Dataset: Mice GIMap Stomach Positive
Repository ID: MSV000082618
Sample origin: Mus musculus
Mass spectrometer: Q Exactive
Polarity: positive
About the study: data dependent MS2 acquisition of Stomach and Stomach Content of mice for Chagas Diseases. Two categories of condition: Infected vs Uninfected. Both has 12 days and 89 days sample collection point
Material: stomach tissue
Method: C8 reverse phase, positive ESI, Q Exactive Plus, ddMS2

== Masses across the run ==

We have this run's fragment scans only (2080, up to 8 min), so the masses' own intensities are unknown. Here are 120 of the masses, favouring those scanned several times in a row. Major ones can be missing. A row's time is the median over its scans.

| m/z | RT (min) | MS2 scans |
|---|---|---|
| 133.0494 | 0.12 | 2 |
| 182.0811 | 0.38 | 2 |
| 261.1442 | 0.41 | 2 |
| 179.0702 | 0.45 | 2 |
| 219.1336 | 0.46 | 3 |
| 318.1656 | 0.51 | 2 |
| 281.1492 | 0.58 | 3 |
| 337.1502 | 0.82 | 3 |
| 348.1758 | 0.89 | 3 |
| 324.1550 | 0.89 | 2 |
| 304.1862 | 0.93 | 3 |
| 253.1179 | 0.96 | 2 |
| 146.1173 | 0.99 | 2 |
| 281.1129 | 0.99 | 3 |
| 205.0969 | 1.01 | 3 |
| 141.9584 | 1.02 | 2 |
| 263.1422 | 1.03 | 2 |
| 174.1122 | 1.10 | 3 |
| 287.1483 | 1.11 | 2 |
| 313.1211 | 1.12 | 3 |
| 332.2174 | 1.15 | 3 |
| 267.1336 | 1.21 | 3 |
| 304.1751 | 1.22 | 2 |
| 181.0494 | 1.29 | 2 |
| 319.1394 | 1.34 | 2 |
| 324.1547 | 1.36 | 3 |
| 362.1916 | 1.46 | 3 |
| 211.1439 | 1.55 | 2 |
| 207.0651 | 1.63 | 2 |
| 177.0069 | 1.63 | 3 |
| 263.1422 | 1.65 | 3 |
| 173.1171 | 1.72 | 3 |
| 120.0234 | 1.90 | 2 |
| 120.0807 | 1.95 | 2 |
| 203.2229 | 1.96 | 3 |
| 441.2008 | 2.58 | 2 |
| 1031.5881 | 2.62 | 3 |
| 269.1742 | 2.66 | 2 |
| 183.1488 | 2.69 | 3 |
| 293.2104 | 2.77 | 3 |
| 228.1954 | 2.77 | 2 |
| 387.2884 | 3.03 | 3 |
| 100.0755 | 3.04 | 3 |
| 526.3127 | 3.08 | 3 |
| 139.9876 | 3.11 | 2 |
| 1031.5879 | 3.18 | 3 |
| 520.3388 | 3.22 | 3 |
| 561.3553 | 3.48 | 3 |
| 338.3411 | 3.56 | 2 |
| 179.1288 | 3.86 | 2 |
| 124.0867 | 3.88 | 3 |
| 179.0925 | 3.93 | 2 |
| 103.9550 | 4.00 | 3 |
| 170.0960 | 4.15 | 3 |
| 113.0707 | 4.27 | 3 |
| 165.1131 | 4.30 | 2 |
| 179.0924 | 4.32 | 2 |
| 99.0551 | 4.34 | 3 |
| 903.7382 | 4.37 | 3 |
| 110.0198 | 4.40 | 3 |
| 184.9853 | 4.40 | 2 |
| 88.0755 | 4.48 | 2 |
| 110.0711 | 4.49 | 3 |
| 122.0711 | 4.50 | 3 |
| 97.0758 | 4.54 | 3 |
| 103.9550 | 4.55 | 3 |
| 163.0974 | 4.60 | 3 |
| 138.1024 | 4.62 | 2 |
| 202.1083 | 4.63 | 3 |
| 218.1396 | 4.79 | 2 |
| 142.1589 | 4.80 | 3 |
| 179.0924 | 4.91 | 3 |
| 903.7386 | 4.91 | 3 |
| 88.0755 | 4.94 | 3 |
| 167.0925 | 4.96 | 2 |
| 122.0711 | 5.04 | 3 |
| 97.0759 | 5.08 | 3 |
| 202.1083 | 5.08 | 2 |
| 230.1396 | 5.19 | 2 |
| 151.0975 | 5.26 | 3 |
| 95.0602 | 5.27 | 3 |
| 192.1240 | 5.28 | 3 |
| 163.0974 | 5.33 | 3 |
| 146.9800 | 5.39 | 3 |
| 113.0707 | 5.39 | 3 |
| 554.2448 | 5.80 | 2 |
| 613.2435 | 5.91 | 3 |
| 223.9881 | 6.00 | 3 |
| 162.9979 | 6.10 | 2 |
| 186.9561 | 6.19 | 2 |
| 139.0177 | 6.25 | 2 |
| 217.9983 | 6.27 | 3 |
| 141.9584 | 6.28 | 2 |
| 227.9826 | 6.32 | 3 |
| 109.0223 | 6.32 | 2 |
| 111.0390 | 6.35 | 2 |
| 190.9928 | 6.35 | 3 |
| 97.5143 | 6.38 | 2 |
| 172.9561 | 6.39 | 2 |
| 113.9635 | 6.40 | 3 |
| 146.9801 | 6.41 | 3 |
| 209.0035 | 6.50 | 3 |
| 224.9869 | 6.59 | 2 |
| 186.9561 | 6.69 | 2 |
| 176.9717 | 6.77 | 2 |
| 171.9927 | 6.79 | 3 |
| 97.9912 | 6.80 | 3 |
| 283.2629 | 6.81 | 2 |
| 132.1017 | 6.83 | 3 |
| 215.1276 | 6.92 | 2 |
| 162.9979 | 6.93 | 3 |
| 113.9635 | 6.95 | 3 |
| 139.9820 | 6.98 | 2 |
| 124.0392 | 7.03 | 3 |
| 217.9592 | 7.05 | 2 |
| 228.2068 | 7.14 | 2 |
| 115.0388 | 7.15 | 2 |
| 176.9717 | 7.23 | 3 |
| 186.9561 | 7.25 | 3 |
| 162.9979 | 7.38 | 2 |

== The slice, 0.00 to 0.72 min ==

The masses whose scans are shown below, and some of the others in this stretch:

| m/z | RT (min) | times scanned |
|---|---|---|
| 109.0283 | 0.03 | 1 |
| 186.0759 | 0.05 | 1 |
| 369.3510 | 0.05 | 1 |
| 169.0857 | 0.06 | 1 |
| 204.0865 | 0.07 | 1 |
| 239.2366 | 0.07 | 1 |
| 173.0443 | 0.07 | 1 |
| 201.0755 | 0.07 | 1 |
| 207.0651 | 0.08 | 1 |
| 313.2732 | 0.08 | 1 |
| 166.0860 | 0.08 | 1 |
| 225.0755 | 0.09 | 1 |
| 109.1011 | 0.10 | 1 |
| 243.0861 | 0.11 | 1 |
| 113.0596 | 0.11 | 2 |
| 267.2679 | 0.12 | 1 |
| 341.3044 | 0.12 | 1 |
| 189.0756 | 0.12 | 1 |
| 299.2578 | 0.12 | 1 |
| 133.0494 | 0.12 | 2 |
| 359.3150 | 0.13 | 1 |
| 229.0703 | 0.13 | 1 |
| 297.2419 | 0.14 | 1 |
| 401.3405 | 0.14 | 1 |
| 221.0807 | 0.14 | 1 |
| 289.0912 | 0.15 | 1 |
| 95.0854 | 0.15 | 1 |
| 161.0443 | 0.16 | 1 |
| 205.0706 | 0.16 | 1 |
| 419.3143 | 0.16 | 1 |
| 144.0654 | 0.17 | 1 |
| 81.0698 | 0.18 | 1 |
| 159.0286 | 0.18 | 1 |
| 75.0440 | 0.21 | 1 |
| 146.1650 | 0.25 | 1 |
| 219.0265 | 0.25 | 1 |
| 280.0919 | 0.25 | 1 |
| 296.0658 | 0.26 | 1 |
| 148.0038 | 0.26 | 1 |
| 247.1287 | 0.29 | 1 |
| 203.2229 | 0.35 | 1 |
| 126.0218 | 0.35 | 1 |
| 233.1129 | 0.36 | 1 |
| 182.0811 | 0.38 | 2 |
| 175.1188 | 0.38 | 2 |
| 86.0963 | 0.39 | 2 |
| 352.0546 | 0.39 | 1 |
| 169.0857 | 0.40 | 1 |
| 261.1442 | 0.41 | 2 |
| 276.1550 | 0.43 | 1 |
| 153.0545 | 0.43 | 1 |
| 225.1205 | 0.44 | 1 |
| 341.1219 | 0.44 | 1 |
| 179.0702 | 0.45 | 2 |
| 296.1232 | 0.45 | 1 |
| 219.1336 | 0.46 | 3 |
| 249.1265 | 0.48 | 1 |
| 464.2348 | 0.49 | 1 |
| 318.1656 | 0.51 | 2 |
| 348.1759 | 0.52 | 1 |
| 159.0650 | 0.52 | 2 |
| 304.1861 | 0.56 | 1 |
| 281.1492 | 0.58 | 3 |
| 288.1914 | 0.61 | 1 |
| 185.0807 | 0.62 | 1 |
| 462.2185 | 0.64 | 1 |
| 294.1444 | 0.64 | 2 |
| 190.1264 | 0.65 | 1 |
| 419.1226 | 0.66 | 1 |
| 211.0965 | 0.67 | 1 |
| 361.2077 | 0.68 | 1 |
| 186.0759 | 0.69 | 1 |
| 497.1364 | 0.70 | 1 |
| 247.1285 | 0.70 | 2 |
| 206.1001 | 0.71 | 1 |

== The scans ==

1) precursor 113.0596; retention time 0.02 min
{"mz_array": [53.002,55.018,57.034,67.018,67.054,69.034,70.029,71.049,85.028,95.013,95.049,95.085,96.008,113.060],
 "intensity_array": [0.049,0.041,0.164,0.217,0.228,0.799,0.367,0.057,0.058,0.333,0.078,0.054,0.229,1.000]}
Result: Ion formula C6H9O2+; adduct and structure open. (p = 1.00).
Peak formulas, by exact mass:
113.060 C6H9O2+ precursor
95.049 C6H7O+ (H2O lost)
85.028 C4H5O2+ (C2H4 lost)
71.049 C4H7O+ (C2H2O lost)
69.034 C4H5O+ (C2H4O lost)
67.054 C5H7+ (CH2O2 lost)
67.018 C4H3O+ (C2H6O lost)
57.034 C3H5O+ (C3H4O lost)
55.018 C3H3O+ (C3H6O lost)
53.002 C3HO+ (C3H8O lost)
Candidates for C6H10O3 [M+H-H2O]+, with the chance of each:
(Hydroxyethyl)methacrylate, C=C(C)C(=O)OCCO (14%)
other (86%)

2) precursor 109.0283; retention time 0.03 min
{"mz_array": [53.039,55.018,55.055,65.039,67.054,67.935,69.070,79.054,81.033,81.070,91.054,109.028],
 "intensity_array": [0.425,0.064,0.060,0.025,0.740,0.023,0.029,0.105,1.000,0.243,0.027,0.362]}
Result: Ion formula C6H5O2+; adduct and structure open. (p = 1.00).
Peak formulas, by exact mass:
109.028 C6H5O2+ precursor
81.033 C5H5O+ (CO lost)
55.018 C3H3O+ (C3H2O lost)
53.039 C4H5+ (C2O2 lost)
Candidates, with the chance of each:
5-Hydroxymethyl-2-furancarboxaldehyde, O=Cc1ccc(CO)o1 as [M+H-H2O]+ (14%)
1,4-benzoquinone, O=C1C=CC(=O)C=C1 as [M+H]+ (4%)
other (82%)

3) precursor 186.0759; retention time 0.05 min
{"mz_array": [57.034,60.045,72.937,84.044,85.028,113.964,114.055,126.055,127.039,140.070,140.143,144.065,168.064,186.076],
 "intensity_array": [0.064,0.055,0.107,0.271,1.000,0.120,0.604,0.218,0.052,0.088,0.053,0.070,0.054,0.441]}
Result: Ion formula C8H12NO4+; adduct and structure open. (p = 0.99).
Peak formulas, by exact mass:
186.076 C8H12NO4+ precursor
144.065 C6H10NO3+ (C2H2O lost)
140.070 C7H10NO2+ (CH2O2 lost)
127.039 C6H7O3+ (C2H5NO lost)
126.055 C6H8NO2+ (C2H4O2 lost)
114.055 C5H8NO2+ (C3H4O2 lost)
85.028 C4H5O2+
84.044 C4H6NO+
60.045 C2H6NO+
57.034 C3H5O+

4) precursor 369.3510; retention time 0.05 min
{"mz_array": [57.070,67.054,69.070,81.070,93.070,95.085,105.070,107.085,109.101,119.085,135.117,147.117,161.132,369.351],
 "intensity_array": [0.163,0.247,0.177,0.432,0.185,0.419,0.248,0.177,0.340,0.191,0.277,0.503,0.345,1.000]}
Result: Ion formula C27H45+; adduct and structure open. (p = 1.00). Likely class: Steroids and steroid derivatives.
Peak formulas, by exact mass:
369.351 C27H45+ precursor
161.132 C12H17+
147.117 C11H15+
135.117 C10H15+
119.085 C9H11+
109.101 C8H13+
107.085 C8H11+
105.070 C8H9+
95.085 C7H11+
93.070 C7H9+
81.070 C6H9+
69.070 C5H9+
67.054 C5H7+
57.070 C4H9+

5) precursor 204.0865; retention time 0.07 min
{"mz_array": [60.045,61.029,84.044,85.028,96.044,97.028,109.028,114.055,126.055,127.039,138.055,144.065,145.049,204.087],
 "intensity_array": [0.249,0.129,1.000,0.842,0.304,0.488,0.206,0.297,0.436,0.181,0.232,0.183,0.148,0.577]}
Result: Ion formula C8H14NO5+; adduct and structure open. (p = 1.00). Likely class: Organooxygen compounds.
Peak formulas, by exact mass:
204.087 C8H14NO5+ precursor
145.049 C6H9O4+ (C2H5NO lost)
144.065 C6H10NO3+ (C2H4O2 lost)
138.055 C7H8NO2+
127.039 C6H7O3+ (C2H7NO2 lost)
126.055 C6H8NO2+ (C2H6O3 lost)
114.055 C5H8NO2+ (C3H6O3 lost)
109.028 C6H5O2+
97.028 C5H5O2+
96.044 C5H6NO+
85.028 C4H5O2+
84.044 C4H6NO+
61.029 C2H5O2+
60.045 C2H6NO+

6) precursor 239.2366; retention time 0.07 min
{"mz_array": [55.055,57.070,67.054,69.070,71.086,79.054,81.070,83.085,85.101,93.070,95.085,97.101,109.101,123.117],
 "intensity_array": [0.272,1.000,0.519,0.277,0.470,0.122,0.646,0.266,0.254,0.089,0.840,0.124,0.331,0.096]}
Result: Ion formula C16H31O+; adduct and structure open. (p = 1.00).
Peak formulas, by exact mass:
123.117 C9H15+
109.101 C8H13+
97.101 C7H13+
95.085 C7H11+
93.070 C7H9+
85.101 C6H13+
83.085 C6H11+
81.070 C6H9+
79.054 C6H7+
71.086 C5H11+
69.070 C5H9+
67.054 C5H7+
57.070 C4H9+
55.055 C4H7+

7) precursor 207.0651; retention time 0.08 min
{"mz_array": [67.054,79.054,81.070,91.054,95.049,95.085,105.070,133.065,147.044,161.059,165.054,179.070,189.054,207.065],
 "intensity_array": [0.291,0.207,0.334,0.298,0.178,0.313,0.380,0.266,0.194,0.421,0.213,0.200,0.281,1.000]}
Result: Ion formula C11H11O4+; adduct and structure open. (p = 0.99).
Peak formulas, by exact mass:
207.065 C11H11O4+ precursor
189.054 C11H9O3+ (H2O lost)
179.070 C10H11O3+ (CO lost)
165.054 C9H9O3+ (C2H2O lost)
161.059 C10H9O2+ (CH2O2 lost)
147.044 C9H7O2+ (C2H4O2 lost)
133.065 C9H9O+ (C2H2O3 lost)
105.070 C8H9+
95.049 C6H7O+
91.054 C7H7+
79.054 C6H7+
67.054 C5H7+

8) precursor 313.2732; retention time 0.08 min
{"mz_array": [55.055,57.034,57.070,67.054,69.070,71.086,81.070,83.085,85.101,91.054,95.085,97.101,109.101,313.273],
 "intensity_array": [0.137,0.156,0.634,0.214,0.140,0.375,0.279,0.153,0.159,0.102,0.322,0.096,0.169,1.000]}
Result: Ion formula C19H37O3+; adduct and structure open. (p = 1.00). Likely class: Glycerolipids.
Peak formulas, by exact mass:
313.273 C19H37O3+ precursor
109.101 C8H13+
97.101 C7H13+
95.085 C7H11+
91.054 C7H7+
85.101 C6H13+
83.085 C6H11+
81.070 C6H9+
71.086 C5H11+
69.070 C5H9+
67.054 C5H7+
57.070 C4H9+
57.034 C3H5O+
55.055 C4H7+

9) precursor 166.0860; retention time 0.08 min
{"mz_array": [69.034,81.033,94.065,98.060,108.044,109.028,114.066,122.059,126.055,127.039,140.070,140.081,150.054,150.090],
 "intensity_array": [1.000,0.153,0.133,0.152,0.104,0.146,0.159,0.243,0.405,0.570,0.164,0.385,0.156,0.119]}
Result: Ion formula C9H12NO2+; adduct and structure open. (p = 0.95).
Peak formulas, by exact mass:
150.054 C8H8NO2+ (CH4 lost)
140.070 C7H10NO2+ (C2H2 lost)
126.055 C6H8NO2+ (C3H4 lost)
122.059 C7H8NO+ (C2H4O lost)
109.028 C6H5O2+ (C3H7N lost)
108.044 C6H6NO+ (C3H6O lost)
98.060 C5H8NO+ (C4H4O lost)
94.065 C6H8N+ (C3H4O2 lost)
81.033 C5H5O+ (C4H7NO lost)
69.034 C4H5O+ (C5H7NO lost)

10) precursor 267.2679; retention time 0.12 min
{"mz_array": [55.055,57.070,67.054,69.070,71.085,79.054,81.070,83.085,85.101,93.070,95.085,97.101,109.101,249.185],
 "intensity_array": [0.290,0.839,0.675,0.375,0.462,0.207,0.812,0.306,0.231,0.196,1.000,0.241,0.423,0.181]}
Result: Ion formula C18H35O+; adduct and structure open. (p = 1.00).
Peak formulas, by exact mass:
109.101 C8H13+
97.101 C7H13+
95.085 C7H11+
93.070 C7H9+
85.101 C6H13+
83.085 C6H11+
81.070 C6H9+
79.054 C6H7+
71.085 C5H11+
69.070 C5H9+
67.054 C5H7+
57.070 C4H9+
55.055 C4H7+

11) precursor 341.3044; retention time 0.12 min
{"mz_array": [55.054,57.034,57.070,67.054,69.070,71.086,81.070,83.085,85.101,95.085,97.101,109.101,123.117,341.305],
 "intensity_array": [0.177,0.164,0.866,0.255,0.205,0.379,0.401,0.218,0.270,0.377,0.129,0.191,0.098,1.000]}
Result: Ion formula C21H41O3+; adduct and structure open. (p = 1.00). Likely class: Glycerolipids.
Peak formulas, by exact mass:
341.305 C21H41O3+ precursor
123.117 C9H15+
109.101 C8H13+
97.101 C7H13+
95.085 C7H11+
85.101 C6H13+
83.085 C6H11+
81.070 C6H9+
71.086 C5H11+
69.070 C5H9+
67.054 C5H7+
57.070 C4H9+
57.034 C3H5O+
55.054 C4H7+

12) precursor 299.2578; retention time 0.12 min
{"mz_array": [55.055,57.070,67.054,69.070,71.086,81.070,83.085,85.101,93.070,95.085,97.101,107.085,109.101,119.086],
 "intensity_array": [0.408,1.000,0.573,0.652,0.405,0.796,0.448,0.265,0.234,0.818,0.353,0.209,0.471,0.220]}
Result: Ion formula C18H35O3+; adduct and structure open. (p = 1.00). Likely class: Fatty Acyls.
Peak formulas, by exact mass:
119.086 C9H11+
109.101 C8H13+
107.085 C8H11+
97.101 C7H13+
95.085 C7H11+
93.070 C7H9+
85.101 C6H13+
83.085 C6H11+
81.070 C6H9+
71.086 C5H11+
69.070 C5H9+
67.054 C5H7+
57.070 C4H9+
55.055 C4H7+

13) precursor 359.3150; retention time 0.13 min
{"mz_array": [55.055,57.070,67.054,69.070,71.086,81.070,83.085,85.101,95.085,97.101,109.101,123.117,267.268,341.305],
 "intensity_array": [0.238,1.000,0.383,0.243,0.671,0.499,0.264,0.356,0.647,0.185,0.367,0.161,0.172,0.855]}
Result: Likely formula C21H42O4 ([M+H]+, ion C21H43O4+). (p = 0.99). Likely class: Glycerolipids.
Peak formulas, by exact mass:
341.305 C21H41O3+ (H2O lost)
267.268 C18H35O+ (C3H8O3 lost)
123.117 C9H15+
109.101 C8H13+
97.101 C7H13+
95.085 C7H11+
85.101 C6H13+
83.085 C6H11+
81.070 C6H9+
71.086 C5H11+
69.070 C5H9+
67.054 C5H7+
57.070 C4H9+
55.055 C4H7+

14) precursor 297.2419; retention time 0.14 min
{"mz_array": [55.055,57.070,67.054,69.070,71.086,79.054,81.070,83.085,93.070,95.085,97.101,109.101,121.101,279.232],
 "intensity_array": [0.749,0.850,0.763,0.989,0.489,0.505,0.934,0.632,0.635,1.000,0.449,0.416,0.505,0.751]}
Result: Ion formula C18H33O3+; adduct and structure open. (p = 1.00).
Peak formulas, by exact mass:
279.232 C18H31O2+ (H2O lost)
121.101 C9H13+
109.101 C8H13+
97.101 C7H13+
95.085 C7H11+
93.070 C7H9+
83.085 C6H11+
81.070 C6H9+
79.054 C6H7+
71.086 C5H11+
69.070 C5H9+
67.054 C5H7+
57.070 C4H9+
55.055 C4H7+

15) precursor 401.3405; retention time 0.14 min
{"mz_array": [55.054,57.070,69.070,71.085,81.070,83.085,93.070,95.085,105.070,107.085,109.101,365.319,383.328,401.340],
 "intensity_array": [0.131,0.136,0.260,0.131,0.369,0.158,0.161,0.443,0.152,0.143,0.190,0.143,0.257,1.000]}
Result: Likely formula C27H44O2 ([M+H]+, ion C27H45O2+). (p = 0.83).
Peak formulas, by exact mass:
401.340 C27H45O2+ precursor
365.319 C27H41+ (2 H2O lost)
109.101 C8H13+
107.085 C8H11+
105.070 C8H9+
95.085 C7H11+
93.070 C7H9+
83.085 C6H11+
81.070 C6H9+
71.085 C5H11+
69.070 C5H9+
57.070 C4H9+
55.054 C4H7+
Candidates for C27H44O2 [M+H]+, with the chance of each:
5alpha-Cholestane-3,6-dione, CC(C)CCCC(C)C1CCC2C3CC(=O)C4CC(=O)CCC4(C)C3CCC12C (14%)
CC(C)CCCC(C)C1CCC2C3CCC4(O)C(=O)C=CCC4(C)C3CCC12C (7%)
CC(C)CCCC(C)C1CCC2C3C(C=O)=C4CC(O)CCC4(C)C3CCC12C (4%)
alfacalcidol, C=C1C(=CC=C2CCCC3(C)C2CCC3C(C)CCCC(C)C)CC(O)CC1O (4%)
CC(C)CCCC(C)C1CCC2C3CCC45OC4C(=O)CCC5(C)C3CCC12C (3%)
other (68%)

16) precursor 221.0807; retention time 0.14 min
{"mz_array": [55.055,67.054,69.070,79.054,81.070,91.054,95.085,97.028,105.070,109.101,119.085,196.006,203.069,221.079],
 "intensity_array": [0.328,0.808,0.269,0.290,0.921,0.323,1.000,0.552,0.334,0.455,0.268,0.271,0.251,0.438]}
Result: Ion formula C12H13O4+; adduct and structure open. (p = 0.99).
Peak formulas, by exact mass:
221.079 C12H13O4+ precursor
203.069 C12H11O3+ (H2O lost)
119.085 C9H11+
105.070 C8H9+
97.028 C5H5O2+
91.054 C7H7+
81.070 C6H9+
79.054 C6H7+
69.070 C5H9+
67.054 C5H7+
55.055 C4H7+

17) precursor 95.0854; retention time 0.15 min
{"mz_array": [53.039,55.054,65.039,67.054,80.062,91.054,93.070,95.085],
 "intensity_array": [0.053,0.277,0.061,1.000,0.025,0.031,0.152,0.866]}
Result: Ion formula C7H11+; adduct and structure open. (p = 1.00).
Peak formulas, by exact mass:
95.085 C7H11+ precursor
67.054 C5H7+ (C2H4 lost)
65.039 C5H5+ (C2H6 lost)
55.054 C4H7+ (C3H4 lost)
53.039 C4H5+ (C3H6 lost)

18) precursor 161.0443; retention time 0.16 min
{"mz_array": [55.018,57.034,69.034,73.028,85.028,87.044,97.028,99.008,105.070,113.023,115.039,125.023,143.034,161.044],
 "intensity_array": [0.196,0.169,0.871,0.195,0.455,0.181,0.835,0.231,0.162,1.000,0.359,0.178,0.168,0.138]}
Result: Ion formula C6H9O5+; adduct and structure open. (p = 1.00).
Peak formulas, by exact mass:
161.044 C6H9O5+ precursor
143.034 C6H7O4+ (H2O lost)
125.023 C6H5O3+ (2 H2O lost)
115.039 C5H7O3+ (CH2O2 lost)
113.023 C5H5O3+ (CH4O2 lost)
99.008 C4H3O3+ (C2H6O2 lost)
97.028 C5H5O2+ (CH2O2 + H2O lost)
87.044 C4H7O2+ (C2H2O3 lost)
85.028 C4H5O2+ (C2H4O3 lost)
73.028 C3H5O2+ (C3H4O3 lost)
69.034 C4H5O+ (C2H4O4 lost)
57.034 C3H5O+
55.018 C3H3O+
Candidates, with the chance of each:
Glucono-1,5-lactone, O=C1OC(CO)C(O)C(O)C1O as [M+H-H2O]+ (24%)
ribo-Hexos-3-ulose, O=CC(O)C(=O)C(O)C(O)CO as [M+H-H2O]+ (11%)
3-dehydrolevoglucosan, O=C1C(O)C2COC(O2)C1O as [M+H]+ (9%)
Gluconic acid, O=C(O)C(O)C(O)C(O)C(O)CO as [M+H-2H2O]+ (5%)
other (51%)

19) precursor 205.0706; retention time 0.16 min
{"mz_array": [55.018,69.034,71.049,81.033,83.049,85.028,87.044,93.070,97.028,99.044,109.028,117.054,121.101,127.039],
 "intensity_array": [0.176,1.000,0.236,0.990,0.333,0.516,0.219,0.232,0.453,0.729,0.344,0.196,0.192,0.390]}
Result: Ion formula C8H13O6+; adduct and structure open. (p = 0.95).
Peak formulas, by exact mass:
127.039 C6H7O3+ (C2H6O3 lost)
117.054 C5H9O3+ (C3H4O3 lost)
109.028 C6H5O2+
99.044 C5H7O2+
97.028 C5H5O2+
93.070 C7H9+
87.044 C4H7O2+
85.028 C4H5O2+
83.049 C5H7O+
81.033 C5H5O+
71.049 C4H7O+
69.034 C4H5O+
55.018 C3H3O+

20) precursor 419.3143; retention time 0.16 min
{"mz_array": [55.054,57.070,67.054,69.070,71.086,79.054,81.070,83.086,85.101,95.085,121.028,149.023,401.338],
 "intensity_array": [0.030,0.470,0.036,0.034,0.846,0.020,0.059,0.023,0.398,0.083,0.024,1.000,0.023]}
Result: Ion formula C26H43O4+; adduct and structure open. (p = 1.00).
Peak formulas, by exact mass:
149.023 C8H5O3+
95.085 C7H11+
85.101 C6H13+
81.070 C6H9+
71.086 C5H11+
57.070 C4H9+

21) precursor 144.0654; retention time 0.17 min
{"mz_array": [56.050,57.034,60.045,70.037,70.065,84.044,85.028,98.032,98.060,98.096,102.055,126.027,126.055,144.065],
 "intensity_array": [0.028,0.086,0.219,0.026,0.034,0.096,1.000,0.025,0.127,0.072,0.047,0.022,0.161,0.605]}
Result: Ion formula C6H10NO3+; adduct and structure open. (p = 1.00).
Peak formulas, by exact mass:
144.065 C6H10NO3+ precursor
126.055 C6H8NO2+ (H2O lost)
102.055 C4H8NO2+ (C2H2O lost)
98.060 C5H8NO+ (CH2O2 lost)
85.028 C4H5O2+ (C2H5NO lost)
84.044 C4H6NO+ (C2H4O2 lost)
60.045 C2H6NO+ (C4H4O2 lost)
57.034 C3H5O+ (C3H5NO2 lost)

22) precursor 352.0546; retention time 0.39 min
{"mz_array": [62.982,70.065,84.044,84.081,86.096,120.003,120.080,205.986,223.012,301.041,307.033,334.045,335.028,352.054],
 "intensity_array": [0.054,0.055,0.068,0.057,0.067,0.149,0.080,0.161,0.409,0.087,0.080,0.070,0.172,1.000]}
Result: Losses from the precursor: NH3 to 335.028, H2O to 334.045, CH3NO to 307.033, C5H7NO3 to 223.012. Low-mass fragments fit 120.080 C8H10N+, 86.096 C5H12N+, 84.081 C5H10N+, 84.044 C4H6NO+, 70.065 C4H8N+. Often a marker: 120.080 (phenylalanine immonium), 86.096 (leucine or isoleucine immonium), 84.044 (glutamate or glutamine fragment); isomers are possible. Tentative formulas, best first: C12H19ClN3O3S2+ 0.26. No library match.

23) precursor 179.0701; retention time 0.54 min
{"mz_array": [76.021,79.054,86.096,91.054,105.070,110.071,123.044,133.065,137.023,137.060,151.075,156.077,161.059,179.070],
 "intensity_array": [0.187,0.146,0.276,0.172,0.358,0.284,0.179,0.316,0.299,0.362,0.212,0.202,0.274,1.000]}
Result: Losses from the precursor: C2H2O to 137.060, C3H6 to 137.023, CH2O2 to 133.065, C2H2O3 to 105.070. Low-mass fragments fit 123.044 C7H7O2+, 110.071 C5H8N3+, 105.070 C8H9+, 91.054 C7H7+, 79.054 C6H7+. Often a marker: 110.071 (histidine immonium), 91.054 (benzyl or tropylium); isomers are possible. No confident formula. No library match.

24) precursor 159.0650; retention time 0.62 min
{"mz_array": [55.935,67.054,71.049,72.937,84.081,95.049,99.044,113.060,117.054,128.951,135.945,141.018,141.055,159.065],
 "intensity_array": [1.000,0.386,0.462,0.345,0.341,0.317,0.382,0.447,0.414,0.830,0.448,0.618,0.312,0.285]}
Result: Losses from the precursor: C2H2O to 117.054, CH2O2 to 113.060, C2H4O2 to 99.044, CH2O2 + H2O to 95.049. Low-mass fragments fit 141.055 C7H9O3+, 117.054 C5H9O3+, 113.060 C6H9O2+, 99.044 C5H7O2+, 95.049 C6H7O+, 71.049 C4H7O+, 67.054 C5H7+. No confident formula. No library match.

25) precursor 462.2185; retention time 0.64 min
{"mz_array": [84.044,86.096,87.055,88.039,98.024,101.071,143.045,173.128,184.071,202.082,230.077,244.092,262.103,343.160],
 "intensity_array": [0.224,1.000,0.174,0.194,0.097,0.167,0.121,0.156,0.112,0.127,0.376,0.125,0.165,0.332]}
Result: Likely formula C18H31N5O9 ([M+H]+, ion C18H32N5O9+). (p = 0.96). Likely class: Polypeptides.
Peak formulas, by exact mass:
343.160 C14H23N4O6+
262.103 C9H16N3O6+
244.092 C9H14N3O5+
230.077 C8H12N3O5+
202.082 C7H12N3O4+
184.071 C7H10N3O3+
173.128 C8H17N2O2+
143.045 C5H7N2O3+
101.071 C4H9N2O+
98.024 C4H4NO2+
88.039 C3H6NO2+
87.055 C3H7N2O+
86.096 C5H12N+
84.044 C4H6NO+
Candidates for C18H31N5O9 [M+H]+, with the chance of each:
CCC(C)C(NC(=O)C(CC(=O)O)NC(=O)C(N)CC(N)=O)C(=O)NC(C(=O)O)C(C)O (in silico) (11%)
other (89%)

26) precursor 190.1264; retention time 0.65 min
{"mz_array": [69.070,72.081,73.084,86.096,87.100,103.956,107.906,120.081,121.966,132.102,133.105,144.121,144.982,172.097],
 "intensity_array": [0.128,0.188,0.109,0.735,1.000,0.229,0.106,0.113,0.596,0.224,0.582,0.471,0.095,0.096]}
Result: Ion formula C8H17N2O3+; adduct and structure open. What was isolated is the M+1 isotope of that ion.

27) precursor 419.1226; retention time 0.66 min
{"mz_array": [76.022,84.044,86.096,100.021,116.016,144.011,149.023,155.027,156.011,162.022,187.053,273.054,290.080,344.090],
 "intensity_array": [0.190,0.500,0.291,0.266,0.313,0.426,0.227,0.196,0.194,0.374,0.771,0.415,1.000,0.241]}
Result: Likely formula C15H22N4O8S ([M+H]+, ion C15H23N4O8S+). (p = 0.87). Likely class: Carboxylic acids and derivatives.
Peak formulas, by exact mass:
344.090 C13H18N3O6S+ (C2H5NO2 lost)
290.080 C10H16N3O5S+
273.054 C10H13N2O5S+
162.022 C5H8NO3S+
156.011 C6H6NO2S+
155.027 C6H7N2OS+
149.023 C8H5O3+
144.011 C5H6NO2S+
116.016 C4H6NOS+
100.021 C4H6NS+
86.096 C5H12N+
84.044 C4H6NO+
76.022 C2H6NS+

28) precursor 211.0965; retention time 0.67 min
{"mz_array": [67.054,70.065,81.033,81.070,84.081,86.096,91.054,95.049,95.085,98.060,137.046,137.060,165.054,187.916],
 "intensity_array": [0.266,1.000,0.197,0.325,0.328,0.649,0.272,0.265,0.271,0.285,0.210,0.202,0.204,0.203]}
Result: Losses from the precursor: C2H6O to 165.054. Low-mass fragments fit 137.060 C8H9O2+, 95.085 C7H11+, 95.049 C6H7O+, 91.054 C7H7+, 81.070 C6H9+, 81.033 C5H5O+, 70.065 C4H8N+, 67.054 C5H7+. Often a marker: 91.054 (benzyl or tropylium), 70.065 (proline immonium); isomers are possible. No confident formula. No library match.

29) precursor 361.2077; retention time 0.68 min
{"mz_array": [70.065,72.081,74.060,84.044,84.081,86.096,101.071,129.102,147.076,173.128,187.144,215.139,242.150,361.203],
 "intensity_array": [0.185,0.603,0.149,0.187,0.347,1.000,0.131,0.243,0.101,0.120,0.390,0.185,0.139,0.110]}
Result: Tentatively Leu-Gln-Thr, CC(C)CC(N)C(=O)NC(CCC(N)=O)C(=O)NC(C(=O)O)C(C)O or a related isomer (C15H28N4O6, [M+H]+). (p = 0.52).
Peak formulas, by exact mass:
242.150 C11H20N3O3+
215.139 C10H19N2O3+
187.144 C9H19N2O2+
173.128 C8H17N2O2+
147.076 C5H11N2O3+
129.102 C6H13N2O+
101.071 C4H9N2O+
86.096 C5H12N+
84.081 C5H10N+
84.044 C4H6NO+
74.060 C3H8NO+
72.081 C4H10N+
70.065 C4H8N+
Candidates for C15H28N4O6 [M+H]+, with the chance of each:
Leu-Gln-Thr, CC(C)CC(N)C(=O)NC(CCC(N)=O)C(=O)NC(C(=O)O)C(C)O (33%)
Leu-Thr-Gln, CC(C)CC(N)C(=O)NC(C(=O)NC(CCC(N)=O)C(=O)O)C(C)O (5%)
Ile-Gln-Thr, CCC(C)C(N)C(=O)NC(CCC(N)=O)C(=O)NC(C(=O)O)C(C)O (5%)
other (57%)

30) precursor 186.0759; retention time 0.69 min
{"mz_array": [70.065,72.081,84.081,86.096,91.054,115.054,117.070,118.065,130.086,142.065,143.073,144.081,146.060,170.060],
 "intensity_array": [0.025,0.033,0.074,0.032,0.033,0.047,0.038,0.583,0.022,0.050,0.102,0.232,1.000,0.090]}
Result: Ion formula C8H12NO4+; adduct and structure open. A better scan would help confirm this. Much of the strong signal is not assigned to this ion.

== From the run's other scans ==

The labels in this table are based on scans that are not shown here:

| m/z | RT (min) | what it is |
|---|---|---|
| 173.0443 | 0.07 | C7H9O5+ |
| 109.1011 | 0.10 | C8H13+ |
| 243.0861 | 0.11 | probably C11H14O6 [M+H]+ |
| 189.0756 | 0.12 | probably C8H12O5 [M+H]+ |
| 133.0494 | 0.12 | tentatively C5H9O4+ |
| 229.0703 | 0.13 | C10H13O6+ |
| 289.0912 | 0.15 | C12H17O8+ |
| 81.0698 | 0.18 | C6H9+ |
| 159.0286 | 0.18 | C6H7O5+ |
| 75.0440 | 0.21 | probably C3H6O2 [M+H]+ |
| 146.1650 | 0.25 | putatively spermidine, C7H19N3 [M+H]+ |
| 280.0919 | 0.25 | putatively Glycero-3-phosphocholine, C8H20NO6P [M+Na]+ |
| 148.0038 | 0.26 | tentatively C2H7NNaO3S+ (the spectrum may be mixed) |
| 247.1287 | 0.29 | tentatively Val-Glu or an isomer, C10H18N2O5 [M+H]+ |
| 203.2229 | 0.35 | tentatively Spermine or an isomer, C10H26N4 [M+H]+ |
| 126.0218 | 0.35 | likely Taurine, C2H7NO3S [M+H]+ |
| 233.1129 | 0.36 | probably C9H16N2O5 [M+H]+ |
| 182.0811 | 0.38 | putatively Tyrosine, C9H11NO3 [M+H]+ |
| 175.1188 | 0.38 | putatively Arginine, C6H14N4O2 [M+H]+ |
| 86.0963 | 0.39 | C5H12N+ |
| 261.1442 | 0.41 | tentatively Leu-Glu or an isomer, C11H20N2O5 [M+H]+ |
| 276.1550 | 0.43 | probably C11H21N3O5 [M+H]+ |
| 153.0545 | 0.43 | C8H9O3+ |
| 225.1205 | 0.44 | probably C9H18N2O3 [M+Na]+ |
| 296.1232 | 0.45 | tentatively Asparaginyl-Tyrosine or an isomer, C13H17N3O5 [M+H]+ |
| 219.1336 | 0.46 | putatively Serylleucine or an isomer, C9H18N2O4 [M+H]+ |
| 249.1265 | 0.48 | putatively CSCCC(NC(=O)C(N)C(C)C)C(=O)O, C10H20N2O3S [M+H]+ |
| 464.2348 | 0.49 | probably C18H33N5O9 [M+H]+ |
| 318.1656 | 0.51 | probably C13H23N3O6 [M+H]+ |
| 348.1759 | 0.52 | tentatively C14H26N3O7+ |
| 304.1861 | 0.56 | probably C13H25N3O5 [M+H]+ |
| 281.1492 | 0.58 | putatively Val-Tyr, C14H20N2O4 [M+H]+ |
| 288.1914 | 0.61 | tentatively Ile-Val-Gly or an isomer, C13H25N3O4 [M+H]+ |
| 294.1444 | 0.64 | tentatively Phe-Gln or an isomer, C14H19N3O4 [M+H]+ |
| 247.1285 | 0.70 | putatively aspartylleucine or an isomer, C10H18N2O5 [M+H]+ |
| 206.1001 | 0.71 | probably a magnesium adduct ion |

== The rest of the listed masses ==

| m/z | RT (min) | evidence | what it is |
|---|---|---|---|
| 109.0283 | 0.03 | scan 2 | C6H5O2+ |
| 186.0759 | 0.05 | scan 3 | C8H12NO4+ |
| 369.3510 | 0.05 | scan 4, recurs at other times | C27H45+ (perhaps background, or a peak's tail) |
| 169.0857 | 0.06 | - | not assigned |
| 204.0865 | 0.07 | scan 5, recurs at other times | C8H14NO5+ (perhaps background, or a peak's tail) |
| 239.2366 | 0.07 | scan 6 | C16H31O+ |
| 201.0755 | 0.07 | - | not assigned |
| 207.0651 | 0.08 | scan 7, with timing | probably [M+H-2H2O]+ of the molecule that gives 243.0861 (C11H14O6) |
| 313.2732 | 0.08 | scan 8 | C19H37O3+ |
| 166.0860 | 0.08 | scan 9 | C9H12NO2+ |
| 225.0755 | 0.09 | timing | probably [M+H-H2O]+ of the molecule that gives 243.0861 (C11H14O6) |
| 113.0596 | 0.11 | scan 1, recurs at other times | C6H9O2+ (perhaps background, or a peak's tail) |
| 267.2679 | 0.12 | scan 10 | C18H35O+ |
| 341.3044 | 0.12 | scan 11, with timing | probably [M+H-H2O]+ of the molecule that gives 359.3150 (C21H42O4) |
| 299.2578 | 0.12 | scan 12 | C18H35O3+ |
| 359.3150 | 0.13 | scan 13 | probably C21H42O4 [M+H]+ |
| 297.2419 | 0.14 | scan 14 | C18H33O3+ |
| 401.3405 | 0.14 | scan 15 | probably C27H44O2 [M+H]+ |
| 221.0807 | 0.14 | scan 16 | C12H13O4+ |
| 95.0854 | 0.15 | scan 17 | C7H11+ |
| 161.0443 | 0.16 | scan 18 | C6H9O5+ |
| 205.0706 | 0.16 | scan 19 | C8H13O6+ |
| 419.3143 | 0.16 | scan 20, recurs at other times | C26H43O4+ (perhaps background, or a peak's tail) |
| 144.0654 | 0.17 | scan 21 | C6H10NO3+ |
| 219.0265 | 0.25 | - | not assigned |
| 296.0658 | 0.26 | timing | probably [M+K]+ of the molecule that gives 280.0919 (putatively Glycero-3-phosphocholine) |
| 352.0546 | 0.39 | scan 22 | not assigned |
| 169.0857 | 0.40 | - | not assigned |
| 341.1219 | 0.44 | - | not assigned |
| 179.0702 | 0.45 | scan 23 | not assigned |
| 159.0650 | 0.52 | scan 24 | not assigned |
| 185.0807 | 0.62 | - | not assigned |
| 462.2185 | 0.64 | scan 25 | probably C18H31N5O9 [M+H]+ |
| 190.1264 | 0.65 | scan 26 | perhaps an isotope peak of C8H17N2O3+ |
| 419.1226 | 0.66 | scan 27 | probably C15H22N4O8S [M+H]+ |
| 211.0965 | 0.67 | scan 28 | not assigned |
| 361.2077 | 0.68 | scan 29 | tentatively Leu-Gln-Thr or an isomer, C15H28N4O6 [M+H]+ |
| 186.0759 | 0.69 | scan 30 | probably C8H12NO4+ (the spectrum may be mixed) |
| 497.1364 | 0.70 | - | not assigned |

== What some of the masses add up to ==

- At 0.11 min, 3 masses probably come from one molecule, C11H14O6: 243.0861 [M+H]+, 225.0755 [M+H-H2O]+ and 207.0651 [M+H-2H2O]+.
- At 0.13 min, 2 masses probably come from one molecule, C21H42O4: 359.3150 [M+H]+ and 341.3044 [M+H-H2O]+.
- At 0.25 min, 2 masses probably come from one molecule, putatively Glycero-3-phosphocholine (C8H20NO6P): 280.0919 [M+Na]+ and 296.0658 [M+K]+.